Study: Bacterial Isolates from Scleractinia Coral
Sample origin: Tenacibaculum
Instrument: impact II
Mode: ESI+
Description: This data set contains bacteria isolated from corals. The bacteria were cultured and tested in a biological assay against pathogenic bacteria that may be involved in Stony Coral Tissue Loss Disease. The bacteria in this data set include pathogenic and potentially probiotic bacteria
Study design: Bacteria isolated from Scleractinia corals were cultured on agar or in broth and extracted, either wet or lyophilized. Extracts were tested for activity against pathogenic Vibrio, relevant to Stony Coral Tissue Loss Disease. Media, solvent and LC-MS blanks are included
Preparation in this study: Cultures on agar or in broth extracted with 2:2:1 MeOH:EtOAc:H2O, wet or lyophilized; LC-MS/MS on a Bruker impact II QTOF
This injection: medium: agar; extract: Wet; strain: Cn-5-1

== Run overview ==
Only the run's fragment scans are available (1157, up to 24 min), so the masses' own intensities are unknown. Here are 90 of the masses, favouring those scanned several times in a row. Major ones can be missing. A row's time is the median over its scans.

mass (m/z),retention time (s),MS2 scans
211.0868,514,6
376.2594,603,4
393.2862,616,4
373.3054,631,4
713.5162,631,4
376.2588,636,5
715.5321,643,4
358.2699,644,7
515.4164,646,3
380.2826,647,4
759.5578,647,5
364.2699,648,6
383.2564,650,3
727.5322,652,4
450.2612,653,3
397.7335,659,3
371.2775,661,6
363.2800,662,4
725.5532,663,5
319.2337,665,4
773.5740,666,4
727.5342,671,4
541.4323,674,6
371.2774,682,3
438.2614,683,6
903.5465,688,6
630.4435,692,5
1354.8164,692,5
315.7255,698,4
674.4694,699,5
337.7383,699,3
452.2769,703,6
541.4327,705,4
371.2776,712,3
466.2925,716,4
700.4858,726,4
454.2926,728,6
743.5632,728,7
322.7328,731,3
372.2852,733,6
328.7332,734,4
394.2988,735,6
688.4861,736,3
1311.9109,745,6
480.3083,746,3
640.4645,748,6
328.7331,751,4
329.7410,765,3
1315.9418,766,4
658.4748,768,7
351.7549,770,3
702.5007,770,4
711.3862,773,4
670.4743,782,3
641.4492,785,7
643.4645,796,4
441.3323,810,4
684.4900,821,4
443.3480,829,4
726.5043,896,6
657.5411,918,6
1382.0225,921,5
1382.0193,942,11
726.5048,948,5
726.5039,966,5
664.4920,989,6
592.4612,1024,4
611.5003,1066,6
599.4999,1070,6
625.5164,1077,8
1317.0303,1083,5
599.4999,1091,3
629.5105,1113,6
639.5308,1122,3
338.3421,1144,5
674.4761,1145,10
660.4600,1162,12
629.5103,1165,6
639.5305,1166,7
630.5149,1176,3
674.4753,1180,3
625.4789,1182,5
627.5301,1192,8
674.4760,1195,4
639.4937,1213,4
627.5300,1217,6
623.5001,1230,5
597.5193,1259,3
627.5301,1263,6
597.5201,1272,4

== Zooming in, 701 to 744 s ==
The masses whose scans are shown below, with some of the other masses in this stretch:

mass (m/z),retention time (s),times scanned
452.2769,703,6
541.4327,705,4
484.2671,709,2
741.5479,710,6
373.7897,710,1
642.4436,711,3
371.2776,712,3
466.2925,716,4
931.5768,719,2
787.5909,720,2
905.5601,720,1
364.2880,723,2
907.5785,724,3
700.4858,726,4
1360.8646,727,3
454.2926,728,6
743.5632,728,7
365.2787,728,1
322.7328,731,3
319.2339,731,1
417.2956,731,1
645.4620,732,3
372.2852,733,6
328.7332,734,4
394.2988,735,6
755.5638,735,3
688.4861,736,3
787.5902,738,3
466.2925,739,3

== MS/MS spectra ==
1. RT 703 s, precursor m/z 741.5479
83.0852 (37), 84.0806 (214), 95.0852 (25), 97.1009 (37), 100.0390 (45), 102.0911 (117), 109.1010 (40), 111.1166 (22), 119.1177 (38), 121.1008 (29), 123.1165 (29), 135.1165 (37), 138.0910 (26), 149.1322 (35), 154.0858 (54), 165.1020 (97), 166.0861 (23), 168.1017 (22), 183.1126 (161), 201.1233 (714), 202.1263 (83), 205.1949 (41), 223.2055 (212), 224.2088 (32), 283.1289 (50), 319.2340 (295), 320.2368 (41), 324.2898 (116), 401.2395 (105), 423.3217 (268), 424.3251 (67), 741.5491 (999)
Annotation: Formula only (level 4): C38H72N6O8, [M+H]+.
Fragment ions: m/z 83.0852 C6H11+; m/z 84.0806 C5H10N+; m/z 97.1009 C7H13+; m/z 100.0390 C4H6NO2+; m/z 102.0911 C5H12NO+; m/z 109.1010 C8H13+; m/z 119.1177 C5H15N2O+; m/z 121.1008 C9H13+; m/z 123.1165 C9H15+; m/z 135.1165 C10H15+; m/z 149.1322 C11H17+; m/z 154.0858 C8H12NO2+; m/z 183.1126 C9H15N2O2+; m/z 205.1949 C15H25+; m/z 223.2055 C15H27O+; m/z 319.2340 C14H31N4O4+; m/z 324.2898 C20H38NO2+; m/z 401.2395 C18H33N4O6+; m/z 423.3217 C24H43N2O4+; m/z 741.5491 precursor

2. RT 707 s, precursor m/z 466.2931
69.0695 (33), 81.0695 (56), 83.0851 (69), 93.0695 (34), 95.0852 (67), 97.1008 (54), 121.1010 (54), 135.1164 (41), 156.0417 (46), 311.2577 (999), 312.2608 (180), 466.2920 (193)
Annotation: Composition C22H45NO7P+; not identified further. Estimated probability 0.99.
Fragment ions: m/z 81.0695 C6H9+; m/z 83.0851 C6H11+; m/z 95.0852 C7H11+; m/z 97.1008 C7H13+; m/z 121.1010 C9H13+; m/z 135.1164 C10H15+; m/z 156.0417 C3H11NO4P+; m/z 311.2577 C19H35O3+; m/z 466.2920 precursor

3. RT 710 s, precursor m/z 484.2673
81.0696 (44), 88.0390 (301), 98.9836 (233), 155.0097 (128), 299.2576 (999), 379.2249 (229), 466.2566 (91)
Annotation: Tentatively the lipid LPS 15:0 (C21H42NO9P, [M+H]+). Estimated probability 0.52.
Fragment ions: m/z 81.0696 C6H9+; m/z 88.0390 C3H6NO2+; m/z 98.9836 H4O4P+; m/z 155.0097 C3H8O5P+; m/z 299.2576 C18H35O3+; m/z 379.2249 C18H36O6P+; m/z 466.2566 C21H41NO8P+ (H2O lost)

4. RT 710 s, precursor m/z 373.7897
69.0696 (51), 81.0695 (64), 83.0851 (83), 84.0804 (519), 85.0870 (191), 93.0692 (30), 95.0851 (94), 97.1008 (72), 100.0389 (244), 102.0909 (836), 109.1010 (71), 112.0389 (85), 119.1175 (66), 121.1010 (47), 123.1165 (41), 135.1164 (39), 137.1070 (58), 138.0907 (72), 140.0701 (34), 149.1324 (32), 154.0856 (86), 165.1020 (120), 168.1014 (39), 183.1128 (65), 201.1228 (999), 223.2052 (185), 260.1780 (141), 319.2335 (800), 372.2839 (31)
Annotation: Fragments with one fitting formula: 137.1070 C8H13N2+, 119.1175 C5H15N2O+, 112.0389 C5H6NO2+, 109.1010 C8H13+, 100.0389 C4H6NO2+, 97.1008 C7H13+, 95.0851 C7H11+, 84.0804 C5H10N+, 83.0851 C6H11+, 81.0695 C6H9+, 69.0696 C5H9+. Possible markers: 84.0804 (lysine or pipecolate immonium). Formula: undetermined. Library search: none.

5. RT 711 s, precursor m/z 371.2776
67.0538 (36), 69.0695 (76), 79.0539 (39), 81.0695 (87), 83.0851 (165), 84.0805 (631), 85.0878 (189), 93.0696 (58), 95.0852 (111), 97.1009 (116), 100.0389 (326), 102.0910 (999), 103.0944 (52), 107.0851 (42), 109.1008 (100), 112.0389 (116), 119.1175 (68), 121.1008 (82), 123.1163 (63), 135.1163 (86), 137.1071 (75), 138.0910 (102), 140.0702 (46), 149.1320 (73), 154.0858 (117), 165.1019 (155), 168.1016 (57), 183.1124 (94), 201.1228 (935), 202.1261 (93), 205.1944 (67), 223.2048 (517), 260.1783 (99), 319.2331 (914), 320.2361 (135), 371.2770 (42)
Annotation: Fragments with one fitting formula: 149.1320 C11H17+, 137.1071 C8H13N2+, 135.1163 C10H15+, 123.1163 C9H15+, 121.1008 C9H13+, 119.1175 C5H15N2O+, 112.0389 C5H6NO2+, 109.1008 C8H13+, 100.0389 C4H6NO2+, 97.1009 C7H13+, 95.0852 C7H11+, 93.0696 C7H9+, 84.0805 C5H10N+, 83.0851 C6H11+, 81.0695 C6H9+, 69.0695 C5H9+. Possible markers: 84.0805 (lysine or pipecolate immonium). Formula: undetermined. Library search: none.

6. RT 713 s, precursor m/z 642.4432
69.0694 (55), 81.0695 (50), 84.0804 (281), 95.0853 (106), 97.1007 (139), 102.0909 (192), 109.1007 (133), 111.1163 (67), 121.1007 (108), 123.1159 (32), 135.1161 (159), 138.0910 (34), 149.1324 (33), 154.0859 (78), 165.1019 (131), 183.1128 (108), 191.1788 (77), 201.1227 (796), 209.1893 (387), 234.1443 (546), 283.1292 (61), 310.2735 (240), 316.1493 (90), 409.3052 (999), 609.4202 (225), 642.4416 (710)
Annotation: Likely formula C32H59N5O8 ([M+H]+, ion C32H60N5O8+). Estimated probability 0.93.
Candidates for C32H59N5O8 [M+H]+, with the chance of each: CC(C)CCCCCCCCC=CC(=O)N(O)CCCCCNC(=O)CCC(=O)N(O)CCCCCNC(=O)CCC(=O)NO (in silico), p=8%; CCCCCCCCCCCC=CC(=O)N(O)CCCCCNC(=O)CCC(=O)N(O)CCCCCNC(=O)CCC(=O)NO (in silico), p=5%; not listed, p=87%
Fragment ions: m/z 69.0694 C5H9+; m/z 81.0695 C6H9+; m/z 84.0804 C5H10N+; m/z 95.0853 C7H11+; m/z 97.1007 C7H13+; m/z 102.0909 C5H12NO+; m/z 109.1007 C8H13+; m/z 111.1163 C8H15+; m/z 121.1007 C9H13+; m/z 135.1161 C10H15+; m/z 154.0859 C8H12NO2+; m/z 183.1128 C9H15N2O2+; m/z 191.1788 C14H23+; m/z 209.1893 C14H25O+; m/z 234.1443 C9H20N3O4+; m/z 283.1292 C13H19N2O5+; m/z 310.2735 C19H36NO2+; m/z 316.1493 C13H22N3O6+; m/z 409.3052 C23H41N2O4+; m/z 642.4416 precursor

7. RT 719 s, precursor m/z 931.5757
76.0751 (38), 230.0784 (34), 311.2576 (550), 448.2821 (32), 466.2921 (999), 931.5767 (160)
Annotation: Tentatively the lipid LPE 17:1 (C22H44NO7P, [2M+H]+). This ion alone may not settle the call. Estimated probability 0.62.
Fragment ions: m/z 311.2576 C19H35O3+; m/z 931.5767 precursor

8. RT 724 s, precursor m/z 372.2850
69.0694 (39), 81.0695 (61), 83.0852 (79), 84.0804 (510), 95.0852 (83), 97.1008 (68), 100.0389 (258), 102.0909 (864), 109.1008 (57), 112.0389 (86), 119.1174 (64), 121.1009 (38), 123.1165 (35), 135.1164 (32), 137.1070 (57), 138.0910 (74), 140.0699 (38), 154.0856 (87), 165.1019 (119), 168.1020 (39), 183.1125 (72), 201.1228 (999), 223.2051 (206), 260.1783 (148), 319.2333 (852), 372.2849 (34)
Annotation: Best ion formula, uncertain: C19H38N3O4+. Estimated probability 0.56.
Fragment ions: m/z 81.0695 C6H9+; m/z 83.0852 C6H11+; m/z 84.0804 C5H10N+; m/z 95.0852 C7H11+; m/z 97.1008 C7H13+; m/z 100.0389 C4H6NO2+; m/z 102.0909 C5H12NO+; m/z 109.1008 C8H13+; m/z 112.0389 C5H6NO2+; m/z 119.1174 C5H15N2O+; m/z 137.1070 C8H13N2+; m/z 138.0910 C8H12NO+; m/z 154.0856 C8H12NO2+; m/z 183.1125 C9H15N2O2+; m/z 223.2051 C15H27O+; m/z 260.1783 C17H24O2+•; m/z 372.2849 precursor

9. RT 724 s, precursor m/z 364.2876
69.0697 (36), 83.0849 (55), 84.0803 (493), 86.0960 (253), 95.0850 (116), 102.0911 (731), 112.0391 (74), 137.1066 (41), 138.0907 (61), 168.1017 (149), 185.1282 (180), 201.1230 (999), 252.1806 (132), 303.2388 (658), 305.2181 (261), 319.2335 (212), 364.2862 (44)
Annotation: Fragments with one fitting formula: 112.0391 C5H6NO2+, 95.0850 C7H11+, 86.0960 C5H12N+, 84.0803 C5H10N+, 83.0849 C6H11+. Possible markers: 86.0960 (leucine or isoleucine immonium), 84.0803 (lysine or pipecolate immonium). Formula: undetermined. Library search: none.

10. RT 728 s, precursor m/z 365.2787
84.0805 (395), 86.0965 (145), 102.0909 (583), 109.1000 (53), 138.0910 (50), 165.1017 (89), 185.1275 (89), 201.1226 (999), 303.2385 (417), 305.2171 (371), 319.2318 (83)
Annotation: Fragments with one fitting formula: 86.0965 C5H12N+, 84.0805 C5H10N+. Possible markers: 84.0805 (lysine or pipecolate immonium). Formula: undetermined. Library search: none.

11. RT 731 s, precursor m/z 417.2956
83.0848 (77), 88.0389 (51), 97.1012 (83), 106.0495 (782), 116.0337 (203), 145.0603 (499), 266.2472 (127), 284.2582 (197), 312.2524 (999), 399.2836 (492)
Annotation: Likely formula C21H40N2O6 ([M+H]+, ion C21H41N2O6+). Estimated probability 0.95. Class: Carboxylic acids and derivatives.
Candidates for C21H40N2O6 [M+H]+, with the chance of each: CCCCCCCCCCCCCC(O)CC(=O)NCC(=O)NC(CO)C(=O)O (in silico), p=20%; CC(C)CCCCCCCCCCC(O)CC(=O)NCC(=O)NC(CO)C(=O)O (in silico), p=4%; not listed, p=76%
Fragment ions: m/z 83.0848 C6H11+; m/z 88.0389 C3H6NO2+; m/z 97.1012 C7H13+; m/z 106.0495 C3H8NO3+; m/z 116.0337 C4H6NO3+; m/z 145.0603 C5H9N2O3+; m/z 266.2472 C17H32NO+; m/z 284.2582 C17H34NO2+; m/z 312.2524 C18H34NO3+; m/z 399.2836 C21H39N2O5+ (H2O lost)

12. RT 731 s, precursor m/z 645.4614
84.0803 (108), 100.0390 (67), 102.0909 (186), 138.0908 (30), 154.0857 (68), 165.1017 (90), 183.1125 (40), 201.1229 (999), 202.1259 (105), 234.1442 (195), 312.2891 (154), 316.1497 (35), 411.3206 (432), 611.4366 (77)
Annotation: Fragments with one fitting formula: 100.0390 C4H6NO2+, 84.0803 C5H10N+. Formula: undetermined. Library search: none.

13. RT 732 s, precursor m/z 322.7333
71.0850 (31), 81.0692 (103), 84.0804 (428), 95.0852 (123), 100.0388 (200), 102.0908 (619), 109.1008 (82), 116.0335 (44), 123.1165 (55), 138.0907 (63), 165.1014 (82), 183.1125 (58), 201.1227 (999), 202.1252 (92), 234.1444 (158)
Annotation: Fragments with one fitting formula: 109.1008 C8H13+, 100.0388 C4H6NO2+, 95.0852 C7H11+, 84.0804 C5H10N+, 81.0692 C6H9+. Possible markers: 84.0804 (lysine or pipecolate immonium). Formula: undetermined. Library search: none.

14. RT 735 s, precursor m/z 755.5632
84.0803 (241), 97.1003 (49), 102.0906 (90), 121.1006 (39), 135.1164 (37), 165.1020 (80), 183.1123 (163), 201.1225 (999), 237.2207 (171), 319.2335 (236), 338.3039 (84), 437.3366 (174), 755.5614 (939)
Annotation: Likely formula C39H74N6O8 ([M+H]+, ion C39H75N6O8+). Estimated probability 0.85.
Candidates for C39H74N6O8 [M+H]+, with the chance of each: CCCCCCCCCCCCCC=CC(=O)N(O)CCCCCNC(=O)CCC(=O)N(O)CCCCCNC(=O)CCC(=O)N(O)CCCCCN (in silico), p=11%; not listed, p=89%
Fragment ions: m/z 84.0803 C5H10N+; m/z 97.1003 C7H13+; m/z 102.0906 C5H12NO+; m/z 183.1123 C9H15N2O2+; m/z 237.2207 C16H29O+; m/z 319.2335 C14H31N4O4+; m/z 437.3366 C25H45N2O4+; m/z 755.5614 precursor

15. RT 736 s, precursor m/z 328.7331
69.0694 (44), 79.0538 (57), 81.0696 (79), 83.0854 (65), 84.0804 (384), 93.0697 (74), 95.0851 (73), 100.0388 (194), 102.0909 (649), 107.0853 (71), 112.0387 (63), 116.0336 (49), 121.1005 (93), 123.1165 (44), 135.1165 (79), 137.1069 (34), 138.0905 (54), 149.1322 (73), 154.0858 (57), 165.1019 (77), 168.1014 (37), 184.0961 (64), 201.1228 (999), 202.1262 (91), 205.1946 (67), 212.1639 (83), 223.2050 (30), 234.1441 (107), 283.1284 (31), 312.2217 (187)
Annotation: Fragments with one fitting formula: 121.1005 C9H13+, 112.0387 C5H6NO2+, 107.0853 C8H11+, 100.0388 C4H6NO2+, 95.0851 C7H11+, 93.0697 C7H9+, 84.0804 C5H10N+, 83.0854 C6H11+, 81.0696 C6H9+, 79.0538 C6H7+. Possible markers: 84.0804 (lysine or pipecolate immonium). Formula: undetermined. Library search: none.

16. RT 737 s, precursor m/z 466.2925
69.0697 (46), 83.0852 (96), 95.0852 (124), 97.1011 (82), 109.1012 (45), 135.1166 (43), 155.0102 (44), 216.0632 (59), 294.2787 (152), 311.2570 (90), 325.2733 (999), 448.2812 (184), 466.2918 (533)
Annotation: LPE 17:1, C22H44NO7P, [M+H]+; lysophosphatidylethanolamine by its class-specific fragments. Double-bond position and branching are not determined.
Fragment ions: m/z 69.0697 C5H9+; m/z 83.0852 C6H11+; m/z 95.0852 C7H11+; m/z 97.1011 C7H13+; m/z 109.1012 C8H13+; m/z 135.1166 C10H15+; m/z 155.0102 C3H8O5P+; m/z 216.0632 C5H15NO6P+; m/z 294.2787 C19H36NO+; m/z 311.2570 C19H35O3+; m/z 325.2733 C20H37O3+; m/z 448.2812 C22H43NO6P+ (H2O lost); m/z 466.2918 precursor

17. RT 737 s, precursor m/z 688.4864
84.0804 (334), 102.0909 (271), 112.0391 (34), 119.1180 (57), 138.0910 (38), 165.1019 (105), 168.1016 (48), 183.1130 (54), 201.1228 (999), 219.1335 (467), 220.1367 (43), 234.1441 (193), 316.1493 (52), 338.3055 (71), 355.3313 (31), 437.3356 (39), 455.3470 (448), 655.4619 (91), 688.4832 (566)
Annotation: Likely formula C34H65N5O9 ([M+H]+, ion C34H66N5O9+). Estimated probability 0.95.
Candidates for C34H65N5O9 [M+H]+, with the chance of each: O=C(CCC(=O)NCCCCCN(O)C(=O)CCC(=O)NCCCCCN(O)C(=O)CCCCCCCCCCCCCCCO)NO (in silico), p=11%; not listed, p=89%
Fragment ions: m/z 84.0804 C5H10N+; m/z 102.0909 C5H12NO+; m/z 119.1180 C5H15N2O+; m/z 168.1016 C9H14NO2+; m/z 183.1130 C9H15N2O2+; m/z 219.1335 C9H19N2O4+; m/z 234.1441 C9H20N3O4+; m/z 316.1493 C13H22N3O6+; m/z 338.3055 C21H40NO2+; m/z 455.3470 C25H47N2O5+; m/z 688.4832 precursor

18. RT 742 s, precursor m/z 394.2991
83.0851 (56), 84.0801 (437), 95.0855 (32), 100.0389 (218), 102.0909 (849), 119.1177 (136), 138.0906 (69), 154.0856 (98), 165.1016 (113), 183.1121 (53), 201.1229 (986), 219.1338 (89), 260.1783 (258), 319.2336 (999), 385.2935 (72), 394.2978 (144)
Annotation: Fragments with one fitting formula: 119.1177 C5H15N2O+, 100.0389 C4H6NO2+, 84.0801 C5H10N+, 83.0851 C6H11+. Possible markers: 84.0801 (lysine or pipecolate immonium). Formula: undetermined. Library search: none.

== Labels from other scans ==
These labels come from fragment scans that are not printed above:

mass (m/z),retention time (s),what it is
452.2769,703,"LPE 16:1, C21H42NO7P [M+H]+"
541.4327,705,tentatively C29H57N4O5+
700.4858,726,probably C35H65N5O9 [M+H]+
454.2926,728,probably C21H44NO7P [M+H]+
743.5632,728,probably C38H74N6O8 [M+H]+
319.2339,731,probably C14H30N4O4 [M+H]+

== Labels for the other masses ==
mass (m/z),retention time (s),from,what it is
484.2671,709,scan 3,"tentatively LPS 15:0, C21H42NO9P [M+H]+"
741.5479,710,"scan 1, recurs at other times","probably C38H72N6O8 [M+H]+ (perhaps background, or a peak's tail)"
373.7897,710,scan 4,not assigned
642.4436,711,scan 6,probably C32H59N5O8 [M+H]+
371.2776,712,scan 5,not assigned
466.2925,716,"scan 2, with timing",probably [M+H]+ of the molecule that gives 931.5768 (tentatively LPE 17:1)
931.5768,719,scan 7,"tentatively LPE 17:1, C22H44NO7P [2M+H]+"
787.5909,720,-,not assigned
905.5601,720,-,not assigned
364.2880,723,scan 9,not assigned
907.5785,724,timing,probably [2M+H]+ of the molecule that gives 454.2926 (C21H44NO7P)
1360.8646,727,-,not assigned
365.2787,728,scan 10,not assigned
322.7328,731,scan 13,not assigned
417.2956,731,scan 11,probably C21H40N2O6 [M+H]+
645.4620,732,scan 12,not assigned
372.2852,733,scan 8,tentatively C19H38N3O4+
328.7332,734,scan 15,not assigned
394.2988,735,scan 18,not assigned
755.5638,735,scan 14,probably C39H74N6O8 [M+H]+
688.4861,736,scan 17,probably C34H65N5O9 [M+H]+
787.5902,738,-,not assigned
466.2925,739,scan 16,"LPE 17:1, C22H44NO7P [M+H]+"

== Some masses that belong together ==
- At 719 s, 2 masses probably come from one molecule, tentatively LPE 17:1 (C22H44NO7P): 931.5768 [2M+H]+ and 466.2925 [M+H]+.
- At 728 s, 2 masses probably come from one molecule, C21H44NO7P: 454.2926 [M+H]+ and 907.5785 [2M+H]+.